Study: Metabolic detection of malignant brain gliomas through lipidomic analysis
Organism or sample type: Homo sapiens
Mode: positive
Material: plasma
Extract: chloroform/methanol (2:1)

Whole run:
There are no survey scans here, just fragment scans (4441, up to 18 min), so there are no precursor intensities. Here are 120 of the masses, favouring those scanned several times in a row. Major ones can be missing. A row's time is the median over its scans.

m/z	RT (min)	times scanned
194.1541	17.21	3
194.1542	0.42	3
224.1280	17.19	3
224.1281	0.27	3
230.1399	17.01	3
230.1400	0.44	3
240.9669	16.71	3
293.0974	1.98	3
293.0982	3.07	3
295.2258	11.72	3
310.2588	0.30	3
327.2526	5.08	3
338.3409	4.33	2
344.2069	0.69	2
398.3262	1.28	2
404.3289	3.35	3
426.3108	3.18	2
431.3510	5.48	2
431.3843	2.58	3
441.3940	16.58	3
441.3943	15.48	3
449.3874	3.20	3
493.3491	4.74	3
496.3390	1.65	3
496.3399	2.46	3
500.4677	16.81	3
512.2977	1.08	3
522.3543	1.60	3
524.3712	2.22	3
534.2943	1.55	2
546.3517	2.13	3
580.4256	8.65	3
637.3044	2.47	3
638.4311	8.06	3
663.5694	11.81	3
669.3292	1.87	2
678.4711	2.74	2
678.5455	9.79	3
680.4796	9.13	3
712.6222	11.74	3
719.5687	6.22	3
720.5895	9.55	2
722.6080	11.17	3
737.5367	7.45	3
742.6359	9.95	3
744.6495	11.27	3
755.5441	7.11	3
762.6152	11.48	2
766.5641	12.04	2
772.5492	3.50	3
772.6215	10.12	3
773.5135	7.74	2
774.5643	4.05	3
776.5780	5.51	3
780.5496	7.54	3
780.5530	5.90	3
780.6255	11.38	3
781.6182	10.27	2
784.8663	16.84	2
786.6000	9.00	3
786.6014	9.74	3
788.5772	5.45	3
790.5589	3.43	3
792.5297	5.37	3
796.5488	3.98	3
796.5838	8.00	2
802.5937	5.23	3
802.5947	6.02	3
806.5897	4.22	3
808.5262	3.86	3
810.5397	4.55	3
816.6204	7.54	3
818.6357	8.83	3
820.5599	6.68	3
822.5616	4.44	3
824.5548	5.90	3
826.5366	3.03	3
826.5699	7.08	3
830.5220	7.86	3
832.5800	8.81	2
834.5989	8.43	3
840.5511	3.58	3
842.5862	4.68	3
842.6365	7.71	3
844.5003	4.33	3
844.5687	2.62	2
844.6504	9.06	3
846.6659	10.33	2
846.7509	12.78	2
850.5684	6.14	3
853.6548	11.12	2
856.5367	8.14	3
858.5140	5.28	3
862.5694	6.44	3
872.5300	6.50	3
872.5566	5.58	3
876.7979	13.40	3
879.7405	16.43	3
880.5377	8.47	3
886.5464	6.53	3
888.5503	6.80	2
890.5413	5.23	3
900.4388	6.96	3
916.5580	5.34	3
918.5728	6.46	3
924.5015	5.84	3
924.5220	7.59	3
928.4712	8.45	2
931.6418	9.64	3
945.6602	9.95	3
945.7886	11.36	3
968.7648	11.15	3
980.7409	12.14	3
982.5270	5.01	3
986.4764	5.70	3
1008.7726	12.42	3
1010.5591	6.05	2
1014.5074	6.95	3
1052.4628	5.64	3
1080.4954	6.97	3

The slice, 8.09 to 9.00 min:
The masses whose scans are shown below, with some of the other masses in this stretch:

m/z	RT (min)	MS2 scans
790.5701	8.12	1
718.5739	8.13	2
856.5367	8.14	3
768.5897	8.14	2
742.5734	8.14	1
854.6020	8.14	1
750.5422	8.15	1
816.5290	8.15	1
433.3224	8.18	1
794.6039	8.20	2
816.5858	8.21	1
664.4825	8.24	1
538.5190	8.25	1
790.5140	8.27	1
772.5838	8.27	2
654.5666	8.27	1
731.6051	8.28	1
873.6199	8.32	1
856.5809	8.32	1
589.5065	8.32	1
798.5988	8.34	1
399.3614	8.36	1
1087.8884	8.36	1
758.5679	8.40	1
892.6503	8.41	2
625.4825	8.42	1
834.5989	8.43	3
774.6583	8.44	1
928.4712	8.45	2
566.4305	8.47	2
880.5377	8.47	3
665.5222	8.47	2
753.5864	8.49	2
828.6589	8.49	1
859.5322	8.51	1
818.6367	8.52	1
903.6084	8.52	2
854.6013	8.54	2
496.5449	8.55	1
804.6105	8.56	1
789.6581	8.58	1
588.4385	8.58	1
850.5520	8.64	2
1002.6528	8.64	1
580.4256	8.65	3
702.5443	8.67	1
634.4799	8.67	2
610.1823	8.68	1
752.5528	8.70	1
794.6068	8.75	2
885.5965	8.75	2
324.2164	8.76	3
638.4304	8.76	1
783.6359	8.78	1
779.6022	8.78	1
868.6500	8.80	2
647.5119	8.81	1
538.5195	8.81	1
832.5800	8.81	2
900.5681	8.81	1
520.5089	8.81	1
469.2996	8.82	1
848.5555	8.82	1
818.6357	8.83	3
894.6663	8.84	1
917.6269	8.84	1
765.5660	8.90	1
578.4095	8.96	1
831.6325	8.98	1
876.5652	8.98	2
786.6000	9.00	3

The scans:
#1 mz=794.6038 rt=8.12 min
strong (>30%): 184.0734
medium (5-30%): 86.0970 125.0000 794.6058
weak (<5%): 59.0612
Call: ether phosphatidylcholine; PC O-38:5; C46H84NO7P; [M+H]+.
Peak assignments: 794.6058 C46H85NO7P+ precursor; 125.0000 C2H6O4P+; 86.0970 C5H12N+

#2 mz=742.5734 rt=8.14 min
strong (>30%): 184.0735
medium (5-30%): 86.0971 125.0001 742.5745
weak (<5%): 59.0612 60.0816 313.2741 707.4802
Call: ether phosphatidylcholine; PC O-34:3; C42H80NO7P; [M+H]+.
Peak assignments: 742.5745 C42H81NO7P+ precursor; 313.2741 C19H37O3+; 125.0001 C2H6O4P+; 86.0971 C5H12N+

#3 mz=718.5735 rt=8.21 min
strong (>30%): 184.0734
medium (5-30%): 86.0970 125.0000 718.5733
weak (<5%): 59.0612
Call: [M+H]+ of PC O-32:1, C40H80NO7P (rule-based lipid annotation).
Peak assignments: 718.5733 C40H81NO7P+ precursor; 125.0000 C2H6O4P+; 86.0970 C5H12N+

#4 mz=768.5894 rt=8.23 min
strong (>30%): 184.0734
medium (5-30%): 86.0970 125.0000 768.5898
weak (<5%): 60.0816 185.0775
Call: ether phosphatidylcholine; PC O-36:4; C44H82NO7P; [M+H]+.
Peak assignments: 768.5898 C44H83NO7P+ precursor; 125.0000 C2H6O4P+; 86.0970 C5H12N+

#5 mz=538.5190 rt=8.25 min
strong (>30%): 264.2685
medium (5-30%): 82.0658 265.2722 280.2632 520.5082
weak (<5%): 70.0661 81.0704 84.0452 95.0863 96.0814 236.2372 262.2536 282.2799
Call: The fragments point to ceramide: Cer 18:1;O2/16:0, C34H67NO3, [M+H]+.
Peak assignments: 520.5082 C34H66NO2+; 282.2799 C18H36NO+; 280.2632 C18H34NO+; 264.2685 C18H34N+; 262.2536 C18H32N+; 96.0814 C6H10N+; 82.0658 C5H8N+

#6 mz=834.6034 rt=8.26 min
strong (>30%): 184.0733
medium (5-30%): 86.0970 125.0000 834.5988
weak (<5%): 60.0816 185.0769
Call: [M+H]+ of PC 40:6, C48H84NO8P (rule-based lipid annotation).
Peak assignments: 834.5988 C48H85NO8P+ precursor; 125.0000 C2H6O4P+; 86.0970 C5H12N+

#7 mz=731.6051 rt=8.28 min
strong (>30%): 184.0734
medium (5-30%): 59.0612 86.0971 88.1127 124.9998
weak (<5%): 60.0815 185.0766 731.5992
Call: Lipid: SM 36:1;O2 (C41H83N2O6P, [M+H]+). Only the total of carbons and double bonds is known.
Peak assignments: 124.9998 C2H6O4P+; 88.1127 C5H14N+; 86.0971 C5H12N+; 59.0612 C2H7N2+

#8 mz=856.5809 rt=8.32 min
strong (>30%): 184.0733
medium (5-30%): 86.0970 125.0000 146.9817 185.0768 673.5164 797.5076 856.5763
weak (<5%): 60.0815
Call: Lipid PC 42:9 (C50H82NO8P, [M+H]+); chains and positions are not fixed.
Peak assignments: 125.0000 C2H6O4P+; 86.0970 C5H12N+

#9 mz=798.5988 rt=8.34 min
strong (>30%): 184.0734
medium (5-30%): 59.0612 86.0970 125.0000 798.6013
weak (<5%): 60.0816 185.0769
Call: Composition C45H85NO8P+; not identified further. Class: Glycerophospholipids.
Peak assignments: 798.6013 C45H85NO8P+ precursor; 125.0000 C2H6O4P+; 86.0970 C5H12N+

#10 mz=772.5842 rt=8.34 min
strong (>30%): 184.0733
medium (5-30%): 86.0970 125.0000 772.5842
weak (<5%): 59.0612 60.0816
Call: Composition C43H83NO8P+; not identified further. Class: Glycerophospholipids.
Peak assignments: 772.5842 C43H83NO8P+ precursor; 125.0000 C2H6O4P+; 86.0970 C5H12N+

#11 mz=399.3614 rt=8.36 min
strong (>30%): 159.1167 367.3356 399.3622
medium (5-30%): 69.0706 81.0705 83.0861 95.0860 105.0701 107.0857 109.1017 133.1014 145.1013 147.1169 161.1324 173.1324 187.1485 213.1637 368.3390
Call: Level 3: related to the [M+H-H2O]+ ion of 7alpha-Hydroxycholesterol, CC(C)CCCC(C)C1CCC2C3C(O)C=C4CC(O)CCC4(C)C3CCC12C, with +CH2 (+14.0157 Da). (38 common, 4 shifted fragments) That gives C28H47O+. Likely change: one more CH2 (methylated form or homolog).
Peak assignments: 399.3622 C28H47O+ precursor; 367.3356 C27H43+; 213.1637 C16H21+; 187.1485 C14H19+; 173.1324 C13H17+; 161.1324 C12H17+; 159.1167 C12H15+; 147.1169 C11H15+; 145.1013 C11H13+; 133.1014 C10H13+; 109.1017 C8H13+; 107.0857 C8H11+; 105.0701 C8H9+; 95.0860 C7H11+; 83.0861 C6H11+; 81.0705 C6H9+; 69.0706 C5H9+

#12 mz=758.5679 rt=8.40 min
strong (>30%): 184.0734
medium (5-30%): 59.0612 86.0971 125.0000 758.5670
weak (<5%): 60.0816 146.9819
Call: Lipid PC 34:2 (C42H80NO8P, [M+H]+); chains and positions are not fixed.
Peak assignments: 758.5670 C42H81NO8P+ precursor; 125.0000 C2H6O4P+; 86.0971 C5H12N+

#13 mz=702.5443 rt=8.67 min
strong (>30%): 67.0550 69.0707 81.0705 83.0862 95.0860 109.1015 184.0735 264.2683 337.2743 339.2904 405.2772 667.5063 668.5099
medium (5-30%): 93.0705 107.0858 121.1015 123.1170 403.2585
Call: Precursor ion composition C39H77NO7P+; no structure assigned.
Peak assignments: 667.5063 C39H72O6P+; 405.2772 C21H42O5P+; 339.2904 C21H39O3+; 337.2743 C21H37O3+; 264.2683 C18H34N+; 123.1170 C9H15+; 121.1015 C9H13+; 109.1015 C8H13+; 107.0858 C8H11+; 95.0860 C7H11+; 93.0705 C7H9+; 83.0862 C6H11+; 81.0705 C6H9+; 69.0707 C5H9+; 67.0550 C5H7+

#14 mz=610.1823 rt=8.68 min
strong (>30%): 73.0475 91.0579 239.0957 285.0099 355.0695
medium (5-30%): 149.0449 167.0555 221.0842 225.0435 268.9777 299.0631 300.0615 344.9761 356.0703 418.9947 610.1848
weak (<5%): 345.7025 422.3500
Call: Likely siloxane background ion.

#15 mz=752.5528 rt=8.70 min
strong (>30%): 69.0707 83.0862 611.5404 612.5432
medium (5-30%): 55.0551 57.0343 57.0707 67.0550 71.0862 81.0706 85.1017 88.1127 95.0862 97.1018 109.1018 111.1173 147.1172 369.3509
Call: Tentatively the lipid LPE 38:5 (C43H78NO7P, [M+H]+). This scan alone may not settle the call.
Peak assignments: 611.5404 C41H71O3+; 369.3509 C27H45+; 147.1172 C11H15+; 111.1173 C8H15+; 109.1018 C8H13+; 97.1018 C7H13+; 95.0862 C7H11+; 88.1127 C5H14N+; 85.1017 C6H13+; 83.0862 C6H11+; 81.0706 C6H9+; 71.0862 C5H11+; 69.0707 C5H9+; 67.0550 C5H7+; 57.0707 C4H9+; 57.0343 C3H5O+; 55.0551 C4H7+

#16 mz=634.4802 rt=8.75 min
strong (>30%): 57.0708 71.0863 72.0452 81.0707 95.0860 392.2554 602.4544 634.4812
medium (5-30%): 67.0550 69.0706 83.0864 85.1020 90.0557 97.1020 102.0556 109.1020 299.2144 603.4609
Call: Mass differences fit CH4O to 602.4544. Tentative formulas, best first: C34H69NO7P+, score 0.68. The first would be C34H68NO7P as [M+H]+. Assuming C34H69NO7P+: assigned ions: 602.4544 C33H65NO6P+, 392.2554 C19H39NO5P+, 109.1020 C8H13+, 102.0556 C4H8NO2+, 97.1020 C7H13+, 95.0860 C7H11+, 90.0557 C3H8NO2+, 85.1020 C6H13+, 83.0864 C6H11+, 81.0707 C6H9+, 72.0452 C3H6NO+, 71.0863 C5H11+, 69.0706 C5H9+, 67.0550 C5H7+, 57.0708 C4H9+.

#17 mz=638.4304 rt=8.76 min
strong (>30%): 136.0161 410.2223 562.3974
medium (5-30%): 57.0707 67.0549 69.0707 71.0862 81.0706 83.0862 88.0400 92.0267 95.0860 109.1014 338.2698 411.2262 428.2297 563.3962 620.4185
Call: Low-mass fragments fit 109.1014 C8H13+, 95.0860 C7H11+, 88.0400 C3H6NO2+, 83.0862 C6H11+, 81.0706 C6H9+, 71.0862 C5H11+, 69.0707 C5H9+, 67.0549 C5H7+, 57.0707 C4H9+.

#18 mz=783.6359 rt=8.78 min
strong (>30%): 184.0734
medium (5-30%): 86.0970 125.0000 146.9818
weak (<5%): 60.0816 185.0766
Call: Likely formula C45H87N2O6P ([M+H]+, ion C45H88N2O6P+). Class: Sphingolipids.
Peak assignments: 125.0000 C2H6O4P+; 86.0970 C5H12N+

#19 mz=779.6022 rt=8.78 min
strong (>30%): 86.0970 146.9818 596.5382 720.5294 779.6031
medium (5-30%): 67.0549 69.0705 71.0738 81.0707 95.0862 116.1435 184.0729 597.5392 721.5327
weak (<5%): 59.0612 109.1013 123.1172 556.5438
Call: Likely formula C43H85N2O6P ([M+Na]+, ion C43H85N2NaO6P+). Class: Sphingolipids.
Peak assignments: 779.6031 C43H85N2NaO6P+ precursor; 720.5294 C40H76NNaO6P+; 146.9818 C2H5NaO4P+; 116.1435 C7H18N+; 95.0862 C7H11+; 86.0970 C5H12N+; 81.0707 C6H9+; 69.0705 C5H9+; 67.0549 C5H7+

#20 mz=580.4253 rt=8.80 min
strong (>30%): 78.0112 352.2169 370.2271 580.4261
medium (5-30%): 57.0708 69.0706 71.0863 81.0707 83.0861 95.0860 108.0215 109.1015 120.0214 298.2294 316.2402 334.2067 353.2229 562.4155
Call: Mass differences fit H2O to 562.4155. Low-mass fragments fit 109.1015 C8H13+, 95.0860 C7H11+, 83.0861 C6H11+, 81.0707 C6H9+, 71.0863 C5H11+, 69.0706 C5H9+, 57.0708 C4H9+.

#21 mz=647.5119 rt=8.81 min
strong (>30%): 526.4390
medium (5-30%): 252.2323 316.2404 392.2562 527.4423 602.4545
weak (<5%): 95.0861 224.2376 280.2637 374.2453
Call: Mass differences fit C2H7N to 602.4545. Tentative formulas, best first: C35H72N2O6P+, score 0.14.

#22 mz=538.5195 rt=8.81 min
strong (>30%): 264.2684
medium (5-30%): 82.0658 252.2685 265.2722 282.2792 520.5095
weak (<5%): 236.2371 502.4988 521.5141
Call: Cer 18:1;O2/16:0, C34H67NO3, [M+H]+; ceramide by its class-specific fragments.
Peak assignments: 520.5095 C34H66NO2+; 282.2792 C18H36NO+; 264.2684 C18H34N+; 252.2685 C17H34N+; 82.0658 C5H8N+

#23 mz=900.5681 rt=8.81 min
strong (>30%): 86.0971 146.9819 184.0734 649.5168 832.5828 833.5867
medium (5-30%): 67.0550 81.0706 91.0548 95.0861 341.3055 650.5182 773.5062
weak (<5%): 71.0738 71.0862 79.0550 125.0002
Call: Low-mass fragments fit 95.0861 C7H11+, 91.0548 C7H7+, 86.0971 C5H12N+, 81.0706 C6H9+, 67.0550 C5H7+.

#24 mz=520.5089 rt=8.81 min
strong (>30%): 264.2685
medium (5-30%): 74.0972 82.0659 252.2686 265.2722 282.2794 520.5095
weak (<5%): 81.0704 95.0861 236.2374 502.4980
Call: Comes out with scan 22, and the two masses fit one molecule, C34H67NO3, as [M+H]+ there and [M+H-H2O]+ here. That would make the ion C34H66NO2+.
Peak assignments: 520.5095 C34H66NO2+ precursor; 502.4980 C34H64NO+; 282.2794 C18H36NO+; 264.2685 C18H34N+; 252.2686 C17H34N+; 82.0659 C5H8N+; 74.0972 C4H12N+

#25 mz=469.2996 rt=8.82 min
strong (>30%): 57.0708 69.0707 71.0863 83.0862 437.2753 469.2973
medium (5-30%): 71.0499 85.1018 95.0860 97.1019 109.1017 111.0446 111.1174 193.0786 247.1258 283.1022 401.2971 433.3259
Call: Mass differences fit CH4O to 437.2753, HCl to 433.3259. Low-mass fragments fit 111.1174 C8H15+, 109.1017 C8H13+, 97.1019 C7H13+, 95.0860 C7H11+, 85.1018 C6H13+, 83.0862 C6H11+, 71.0863 C5H11+, 71.0499 C4H7O+, 69.0707 C5H9+, 57.0708 C4H9+.

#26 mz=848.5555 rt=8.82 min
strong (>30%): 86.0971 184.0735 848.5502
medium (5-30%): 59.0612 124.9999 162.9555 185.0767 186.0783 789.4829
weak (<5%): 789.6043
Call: Probably PC 38:4, C46H84NO8P, as [M+K]+. Another ion of the same compound would help confirm this.
Peak assignments: 848.5502 C46H84KNO8P+ precursor; 789.4829 C43H75KO8P+; 162.9555 C2H5KO4P+; 86.0971 C5H12N+

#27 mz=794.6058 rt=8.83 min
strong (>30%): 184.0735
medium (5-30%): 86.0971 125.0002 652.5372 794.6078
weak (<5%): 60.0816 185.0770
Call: Level 3: PC O-38:5 | C46H84NO7P | [M+H]+.
Peak assignments: 794.6078 C46H85NO7P+ precursor; 125.0002 C2H6O4P+; 86.0971 C5H12N+

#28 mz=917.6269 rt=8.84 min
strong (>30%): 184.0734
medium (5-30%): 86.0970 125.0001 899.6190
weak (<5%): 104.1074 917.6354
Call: Ion formula probably C48H90N2O12P+. This scan alone may not settle the call.
Peak assignments: 917.6354 C48H90N2O12P+ precursor; 899.6190 C48H88N2O11P+; 125.0001 C2H6O4P+; 104.1074 C5H14NO+; 86.0970 C5H12N+

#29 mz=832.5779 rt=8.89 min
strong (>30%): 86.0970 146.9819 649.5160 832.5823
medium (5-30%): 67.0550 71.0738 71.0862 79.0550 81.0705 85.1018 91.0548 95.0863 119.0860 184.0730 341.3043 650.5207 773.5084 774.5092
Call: Likely formula C46H84NO8P ([M+Na]+, ion C46H84NNaO8P+).
Peak assignments: 832.5823 C46H84NNaO8P+ precursor; 773.5084 C43H75NaO8P+; 341.3043 C21H41O3+; 146.9819 C2H5NaO4P+; 119.0860 C9H11+; 95.0863 C7H11+; 91.0548 C7H7+; 86.0970 C5H12N+; 85.1018 C6H13+; 81.0705 C6H9+; 79.0550 C6H7+; 71.0862 C5H11+; 67.0550 C5H7+

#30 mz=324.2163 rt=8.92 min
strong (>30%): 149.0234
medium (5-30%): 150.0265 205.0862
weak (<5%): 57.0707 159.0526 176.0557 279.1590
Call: Tentatively 2-O-(3-methylbutyl) 1-O-pentyl benzene-1,2-dicarboxylate, CCCCCOC(=O)c1ccccc1C(=O)OCCC(C)C or a related isomer (C18H26O4, [M+NH4]+).
Peak assignments: 149.0234 C8H5O3+

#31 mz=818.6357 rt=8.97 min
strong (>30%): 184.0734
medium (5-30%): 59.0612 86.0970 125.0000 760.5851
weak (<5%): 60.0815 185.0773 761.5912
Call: Low-mass fragments fit 86.0970 C5H12N+, 59.0612 C2H7N2+.

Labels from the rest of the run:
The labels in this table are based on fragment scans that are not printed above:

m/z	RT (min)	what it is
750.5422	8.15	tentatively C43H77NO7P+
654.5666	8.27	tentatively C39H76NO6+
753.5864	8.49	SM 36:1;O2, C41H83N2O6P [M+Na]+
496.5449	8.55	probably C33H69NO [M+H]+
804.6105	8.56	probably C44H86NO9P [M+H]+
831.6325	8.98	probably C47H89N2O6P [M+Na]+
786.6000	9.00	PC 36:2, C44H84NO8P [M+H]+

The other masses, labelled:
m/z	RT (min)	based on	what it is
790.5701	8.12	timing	probably [M+Na]+ of the molecule that gives 768.5897 (PC O-36:4)
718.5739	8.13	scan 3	PC O-32:1, C40H80NO7P [M+H]+
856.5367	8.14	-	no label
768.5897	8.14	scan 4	PC O-36:4, C44H82NO7P [M+H]+
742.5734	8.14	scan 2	PC O-34:3, C42H80NO7P [M+H]+
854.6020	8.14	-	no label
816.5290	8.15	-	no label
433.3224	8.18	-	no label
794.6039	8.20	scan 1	PC O-38:5, C46H84NO7P [M+H]+
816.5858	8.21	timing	probably [M+Na]+ of the molecule that gives 794.6039 (PC O-38:5)
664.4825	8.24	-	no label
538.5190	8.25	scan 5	Cer 18:1;O2/16:0, C34H67NO3 [M+H]+
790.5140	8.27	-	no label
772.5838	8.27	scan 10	C43H83NO8P+
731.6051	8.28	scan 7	SM 36:1;O2, C41H83N2O6P [M+H]+
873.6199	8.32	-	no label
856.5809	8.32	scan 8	PC 42:9, C50H82NO8P [M+H]+
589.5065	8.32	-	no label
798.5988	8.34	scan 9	C45H85NO8P+
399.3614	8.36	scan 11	C28H47O+
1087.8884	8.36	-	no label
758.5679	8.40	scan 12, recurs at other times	PC 34:2, C42H80NO8P [M+H]+ (perhaps background, or a peak's tail)
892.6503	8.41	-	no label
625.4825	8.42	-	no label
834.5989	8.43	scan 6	PC 40:6, C48H84NO8P [M+H]+
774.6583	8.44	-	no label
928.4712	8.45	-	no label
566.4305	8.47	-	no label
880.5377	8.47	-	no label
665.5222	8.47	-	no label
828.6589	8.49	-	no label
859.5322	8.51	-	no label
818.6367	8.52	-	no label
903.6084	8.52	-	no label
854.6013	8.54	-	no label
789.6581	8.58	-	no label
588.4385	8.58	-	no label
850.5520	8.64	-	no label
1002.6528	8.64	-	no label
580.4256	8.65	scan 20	no label
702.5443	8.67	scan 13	C39H77NO7P+
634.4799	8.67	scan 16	no label
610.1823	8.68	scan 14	probably a siloxane background ion
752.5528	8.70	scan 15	tentatively LPE 38:5, C43H78NO7P [M+H]+
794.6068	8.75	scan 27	PC O-38:5, C46H84NO7P [M+H]+
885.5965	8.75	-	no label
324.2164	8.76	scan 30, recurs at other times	tentatively 2-O-(3-methylbutyl) 1-O-pentyl benzene-1,2-dicarboxylate or an isomer, C18H26O4 [M+NH4]+, usually a lab contaminant (perhaps background, or a peak's tail)
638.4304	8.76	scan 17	no label
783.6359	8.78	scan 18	probably C45H87N2O6P [M+H]+
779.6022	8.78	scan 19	probably C43H85N2O6P [M+Na]+
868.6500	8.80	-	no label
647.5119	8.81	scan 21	no label
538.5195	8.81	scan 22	Cer 18:1;O2/16:0, C34H67NO3 [M+H]+
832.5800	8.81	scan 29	probably C46H84NO8P [M+Na]+
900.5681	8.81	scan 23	no label
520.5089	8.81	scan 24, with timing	probably [M+H-H2O]+ of the molecule that gives 538.5195 (Cer 18:1;O2/16:0)
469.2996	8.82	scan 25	no label
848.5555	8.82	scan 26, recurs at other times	likely PC 38:4, C46H84NO8P [M+K]+ (perhaps background, or a peak's tail)
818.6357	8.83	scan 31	no label
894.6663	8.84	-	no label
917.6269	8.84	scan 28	tentatively C48H90N2O12P+
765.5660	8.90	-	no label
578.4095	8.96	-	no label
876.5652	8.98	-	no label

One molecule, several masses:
- At 8.14 min, 2 masses probably come from one molecule, PC O-36:4 (C44H82NO7P): 768.5897 [M+H]+ and 790.5701 [M+Na]+.
- At 8.20 min, 2 masses probably come from one molecule, PC O-38:5 (C46H84NO7P): 794.6039 [M+H]+ and 816.5858 [M+Na]+.
- At 8.81 min, 2 masses probably come from one molecule, Cer 18:1;O2/16:0 (C34H67NO3): 538.5195 [M+H]+ and 520.5089 [M+H-H2O]+.